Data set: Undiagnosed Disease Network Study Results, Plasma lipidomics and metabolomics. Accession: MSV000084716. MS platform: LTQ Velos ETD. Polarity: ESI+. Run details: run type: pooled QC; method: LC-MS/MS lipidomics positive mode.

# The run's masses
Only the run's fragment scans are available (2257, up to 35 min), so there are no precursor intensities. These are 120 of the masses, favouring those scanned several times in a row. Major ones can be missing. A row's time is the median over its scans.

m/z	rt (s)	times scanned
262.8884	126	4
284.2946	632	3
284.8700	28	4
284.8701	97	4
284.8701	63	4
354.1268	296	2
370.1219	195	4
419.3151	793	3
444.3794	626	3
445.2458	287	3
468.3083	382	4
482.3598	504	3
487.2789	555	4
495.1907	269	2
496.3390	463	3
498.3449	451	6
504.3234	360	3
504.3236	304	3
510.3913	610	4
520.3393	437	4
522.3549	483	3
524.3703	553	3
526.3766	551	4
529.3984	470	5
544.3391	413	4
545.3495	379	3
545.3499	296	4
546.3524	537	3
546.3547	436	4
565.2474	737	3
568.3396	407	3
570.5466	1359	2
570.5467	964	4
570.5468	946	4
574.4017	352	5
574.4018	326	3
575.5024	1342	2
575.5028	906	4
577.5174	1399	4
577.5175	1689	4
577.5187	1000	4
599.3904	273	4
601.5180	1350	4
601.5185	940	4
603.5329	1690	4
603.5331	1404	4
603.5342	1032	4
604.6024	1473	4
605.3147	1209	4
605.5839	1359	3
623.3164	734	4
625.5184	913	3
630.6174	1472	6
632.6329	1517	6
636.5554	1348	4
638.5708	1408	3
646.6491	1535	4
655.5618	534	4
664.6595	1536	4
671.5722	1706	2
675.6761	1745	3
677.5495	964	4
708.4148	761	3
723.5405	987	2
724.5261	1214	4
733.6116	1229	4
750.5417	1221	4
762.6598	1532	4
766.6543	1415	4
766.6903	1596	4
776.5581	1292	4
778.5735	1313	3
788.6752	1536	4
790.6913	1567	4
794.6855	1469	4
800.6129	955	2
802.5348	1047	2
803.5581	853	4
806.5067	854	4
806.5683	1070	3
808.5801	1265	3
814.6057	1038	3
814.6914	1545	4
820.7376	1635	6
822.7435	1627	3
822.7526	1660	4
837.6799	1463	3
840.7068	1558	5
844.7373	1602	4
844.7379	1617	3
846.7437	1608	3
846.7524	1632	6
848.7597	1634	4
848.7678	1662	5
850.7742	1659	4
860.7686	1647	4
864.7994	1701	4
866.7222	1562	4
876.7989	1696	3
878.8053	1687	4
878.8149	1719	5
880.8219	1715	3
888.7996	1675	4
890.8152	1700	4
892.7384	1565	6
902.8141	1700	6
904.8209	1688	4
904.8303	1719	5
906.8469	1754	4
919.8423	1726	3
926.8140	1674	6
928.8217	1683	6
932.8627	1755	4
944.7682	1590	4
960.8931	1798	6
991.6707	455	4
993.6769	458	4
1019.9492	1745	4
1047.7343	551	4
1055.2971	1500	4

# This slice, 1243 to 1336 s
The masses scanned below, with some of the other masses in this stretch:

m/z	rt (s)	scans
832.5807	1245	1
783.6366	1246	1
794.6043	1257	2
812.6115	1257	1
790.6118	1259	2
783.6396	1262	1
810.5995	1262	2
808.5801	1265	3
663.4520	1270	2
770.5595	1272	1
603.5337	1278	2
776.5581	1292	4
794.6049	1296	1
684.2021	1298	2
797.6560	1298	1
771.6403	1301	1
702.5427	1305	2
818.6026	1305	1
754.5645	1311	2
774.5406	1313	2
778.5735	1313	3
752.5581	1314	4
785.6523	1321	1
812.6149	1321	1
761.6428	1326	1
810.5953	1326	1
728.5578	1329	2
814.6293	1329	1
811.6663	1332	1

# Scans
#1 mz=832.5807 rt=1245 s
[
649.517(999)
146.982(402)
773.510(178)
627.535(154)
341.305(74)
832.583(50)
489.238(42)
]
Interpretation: Tentatively the lipid PC 38:4 (C46H84NO8P, [M+Na]+). (p = 0.50).
Annotated peaks: 832.583: C46H84NNaO8P+ (precursor) | 773.510: C43H75NaO8P+ (loss of C3H9N) | 489.238: C25H39NaO6P+ | 341.305: C21H41O3+ | 146.982: C2H5NaO4P+

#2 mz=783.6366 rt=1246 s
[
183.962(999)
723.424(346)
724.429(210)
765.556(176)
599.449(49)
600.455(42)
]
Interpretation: Ion formula probably C45H88N2O6P+. This scan alone may not settle the call. Some main peaks are unassigned, so the spectrum may be mixed.

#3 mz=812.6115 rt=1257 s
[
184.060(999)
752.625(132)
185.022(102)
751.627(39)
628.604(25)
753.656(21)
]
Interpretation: Tentatively the lipid PC 38:3 (C46H86NO8P, [M+H]+). This scan alone may not settle the call. (p = 0.54).
Annotated peaks: 185.022: C4H10O6P+ | 184.060: C8H10NO4+

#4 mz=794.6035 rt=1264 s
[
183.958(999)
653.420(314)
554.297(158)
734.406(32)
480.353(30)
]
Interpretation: Ion formula probably C46H85NO7P+. Some main peaks are unassigned, so the spectrum may be mixed.

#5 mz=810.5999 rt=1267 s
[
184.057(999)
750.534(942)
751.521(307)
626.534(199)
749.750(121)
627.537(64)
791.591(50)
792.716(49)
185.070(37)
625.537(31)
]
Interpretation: Ion formula probably C46H85NO8P+.

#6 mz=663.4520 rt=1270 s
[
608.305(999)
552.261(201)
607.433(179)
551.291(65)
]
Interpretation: Composition C42H64O4P+; not identified further. This scan alone may not settle the call. Some main peaks are unassigned, so the spectrum may be mixed.

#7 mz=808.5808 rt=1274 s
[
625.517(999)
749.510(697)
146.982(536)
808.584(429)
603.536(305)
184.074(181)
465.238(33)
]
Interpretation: Ion formula probably C44H84NNaO8P+. (p = 0.64). Class: Glycerophospholipids.
Annotated peaks: 808.584: C44H84NNaO8P+ (precursor) | 749.510: C41H75NaO8P+ (loss of C3H9N) | 603.536: C39H71O4+ | 146.982: C2H5NaO4P+

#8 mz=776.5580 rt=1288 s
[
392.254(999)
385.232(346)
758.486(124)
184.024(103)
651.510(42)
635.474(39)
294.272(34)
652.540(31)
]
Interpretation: Composition C45H79NO7P+; not identified further. This scan alone may not settle the call.

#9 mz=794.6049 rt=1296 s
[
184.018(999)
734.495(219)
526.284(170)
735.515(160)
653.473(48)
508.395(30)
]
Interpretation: Ion formula probably C46H85NO7P+. This scan alone may not settle the call. Some main peaks are unassigned, so the spectrum may be mixed.

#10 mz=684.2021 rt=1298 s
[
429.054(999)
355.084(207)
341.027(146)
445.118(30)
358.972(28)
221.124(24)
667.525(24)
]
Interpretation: Likely siloxane background ion. This scan alone may not settle the call. (p = 0.93)

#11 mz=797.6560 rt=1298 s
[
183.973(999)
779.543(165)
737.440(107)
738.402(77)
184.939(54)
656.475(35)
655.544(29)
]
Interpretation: Ion formula probably C46H90N2O6P+. This scan alone may not settle the call. Some main peaks are unassigned, so the spectrum may be mixed.

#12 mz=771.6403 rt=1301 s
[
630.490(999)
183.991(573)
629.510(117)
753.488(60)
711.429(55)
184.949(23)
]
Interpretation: Ion formula probably C44H88N2O6P+. This scan alone may not settle the call.

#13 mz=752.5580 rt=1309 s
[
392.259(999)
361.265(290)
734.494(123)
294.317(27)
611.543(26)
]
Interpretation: Tentatively the lipid PE O-38:5 (C43H78NO7P, [M+H]+). (p = 0.70).
Annotated peaks: 392.259: C26H34NO2+

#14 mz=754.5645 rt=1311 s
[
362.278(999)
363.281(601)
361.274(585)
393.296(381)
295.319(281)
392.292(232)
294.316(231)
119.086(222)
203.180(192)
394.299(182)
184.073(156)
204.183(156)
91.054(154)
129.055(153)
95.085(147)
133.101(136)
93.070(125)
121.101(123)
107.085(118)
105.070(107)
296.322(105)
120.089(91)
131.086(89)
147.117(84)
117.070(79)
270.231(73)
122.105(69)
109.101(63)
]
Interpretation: Low-mass fragments fit 147.117 C11H15+, 133.101 C10H13+, 131.086 C10H11+, 129.055 C6H9O3+, 121.101 C9H13+, 119.086 C9H11+, 117.070 C9H9+, 109.101 C8H13+, 107.085 C8H11+, 105.070 C8H9+, 95.085 C7H11+, 93.070 C7H9+, 91.054 C7H7+.

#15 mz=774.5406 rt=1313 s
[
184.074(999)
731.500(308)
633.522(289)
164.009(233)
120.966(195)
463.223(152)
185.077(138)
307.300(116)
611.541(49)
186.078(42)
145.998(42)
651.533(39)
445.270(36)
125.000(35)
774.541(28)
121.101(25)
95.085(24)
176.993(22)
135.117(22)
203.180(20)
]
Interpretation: Appears at about the same time as scan 13, and together they fit one molecule, C43H78NO7P, as [M+H]+ there and [M+Na]+ here. So this ion is probably C43H78NNaO7P+.
Annotated peaks: 774.541: C43H78NNaO7P+ (precursor) | 731.500: C41H73NaO7P+ (loss of C2H5N) | 611.541: C41H71O3+ | 463.223: C23H37NaO6P+ | 307.300: C21H39O+ | 164.009: C2H8NNaO4P+ | 145.998: C2H6NNaO3P+

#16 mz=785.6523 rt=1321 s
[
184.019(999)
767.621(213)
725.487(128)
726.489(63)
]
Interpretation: Ion formula probably C45H90N2O6P+.

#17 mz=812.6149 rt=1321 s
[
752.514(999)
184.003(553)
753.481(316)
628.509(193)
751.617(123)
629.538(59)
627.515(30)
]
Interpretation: Ion formula probably C46H87NO8P+. Some main peaks are unassigned, so the spectrum may be mixed.

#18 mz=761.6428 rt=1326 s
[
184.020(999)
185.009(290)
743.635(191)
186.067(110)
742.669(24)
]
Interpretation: Ion formula probably C43H88N2O6P+. The selected precursor is its M+2 isotope peak.

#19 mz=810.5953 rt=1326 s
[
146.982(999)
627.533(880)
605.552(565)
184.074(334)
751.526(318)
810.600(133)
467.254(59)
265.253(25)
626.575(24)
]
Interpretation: Ion formula probably C44H86NNaO8P+. This scan alone may not settle the call. (p = 0.84).
Annotated peaks: 810.600: C44H86NNaO8P+ (precursor) | 751.526: C41H77NaO8P+ (loss of C3H9N) | 605.552: C39H73O4+ | 467.254: C23H41NaO6P+ | 146.982: C2H5NaO4P+

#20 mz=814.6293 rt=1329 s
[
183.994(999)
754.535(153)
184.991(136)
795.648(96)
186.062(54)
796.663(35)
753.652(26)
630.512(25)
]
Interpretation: Ion formula probably C46H89NO8P+. This scan alone may not settle the call.

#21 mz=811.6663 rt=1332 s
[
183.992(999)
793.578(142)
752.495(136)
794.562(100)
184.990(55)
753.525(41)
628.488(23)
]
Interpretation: Likely the lipid SM 42:3;O2 (C47H91N2O6P, [M+H]+). This scan alone may not settle the call. (p = 0.76).
Annotated peaks: 183.992: C7H5O4P+•

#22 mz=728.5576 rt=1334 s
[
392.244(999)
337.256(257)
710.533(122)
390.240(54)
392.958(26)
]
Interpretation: Ion formula probably C41H79NO7P+.

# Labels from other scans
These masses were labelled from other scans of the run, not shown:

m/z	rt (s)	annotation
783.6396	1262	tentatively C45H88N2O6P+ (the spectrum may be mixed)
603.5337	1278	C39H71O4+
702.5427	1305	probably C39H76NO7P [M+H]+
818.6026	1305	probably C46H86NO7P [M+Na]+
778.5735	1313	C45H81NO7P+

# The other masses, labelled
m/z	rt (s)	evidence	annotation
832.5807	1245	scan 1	tentatively PC 38:4, C46H84NO8P [M+Na]+
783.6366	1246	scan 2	tentatively C45H88N2O6P+ (the spectrum may be mixed)
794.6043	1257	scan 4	tentatively C46H85NO7P+ (the spectrum may be mixed)
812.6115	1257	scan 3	tentatively PC 38:3, C46H86NO8P [M+H]+
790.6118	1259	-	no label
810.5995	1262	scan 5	tentatively C46H85NO8P+
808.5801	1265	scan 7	tentatively C44H84NNaO8P+
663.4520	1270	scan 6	probably C42H64O4P+ (the spectrum may be mixed)
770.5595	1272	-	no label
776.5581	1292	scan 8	probably C45H79NO7P+
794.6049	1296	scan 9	tentatively C46H85NO7P+ (the spectrum may be mixed)
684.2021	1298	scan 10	probably a siloxane background ion
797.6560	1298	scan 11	tentatively C46H90N2O6P+ (the spectrum may be mixed)
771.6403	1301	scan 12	tentatively C44H88N2O6P+
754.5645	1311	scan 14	no label
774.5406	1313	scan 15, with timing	probably [M+Na]+ of the molecule that gives 752.5581 (tentatively PE O-38:5)
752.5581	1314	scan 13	tentatively PE O-38:5, C43H78NO7P [M+H]+
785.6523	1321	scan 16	tentatively C45H90N2O6P+
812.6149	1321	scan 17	tentatively C46H87NO8P+ (the spectrum may be mixed)
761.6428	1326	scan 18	perhaps an isotope peak of C43H88N2O6P+
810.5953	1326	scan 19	tentatively C44H86NNaO8P+
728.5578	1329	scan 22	tentatively C41H79NO7P+
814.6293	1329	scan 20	tentatively C46H89NO8P+
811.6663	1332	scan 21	likely SM 42:3;O2, C47H91N2O6P [M+H]+

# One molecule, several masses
- At 1314 s, 2 masses probably come from one molecule, tentatively PE O-38:5 (C43H78NO7P): 752.5581 [M+H]+ and 774.5406 [M+Na]+.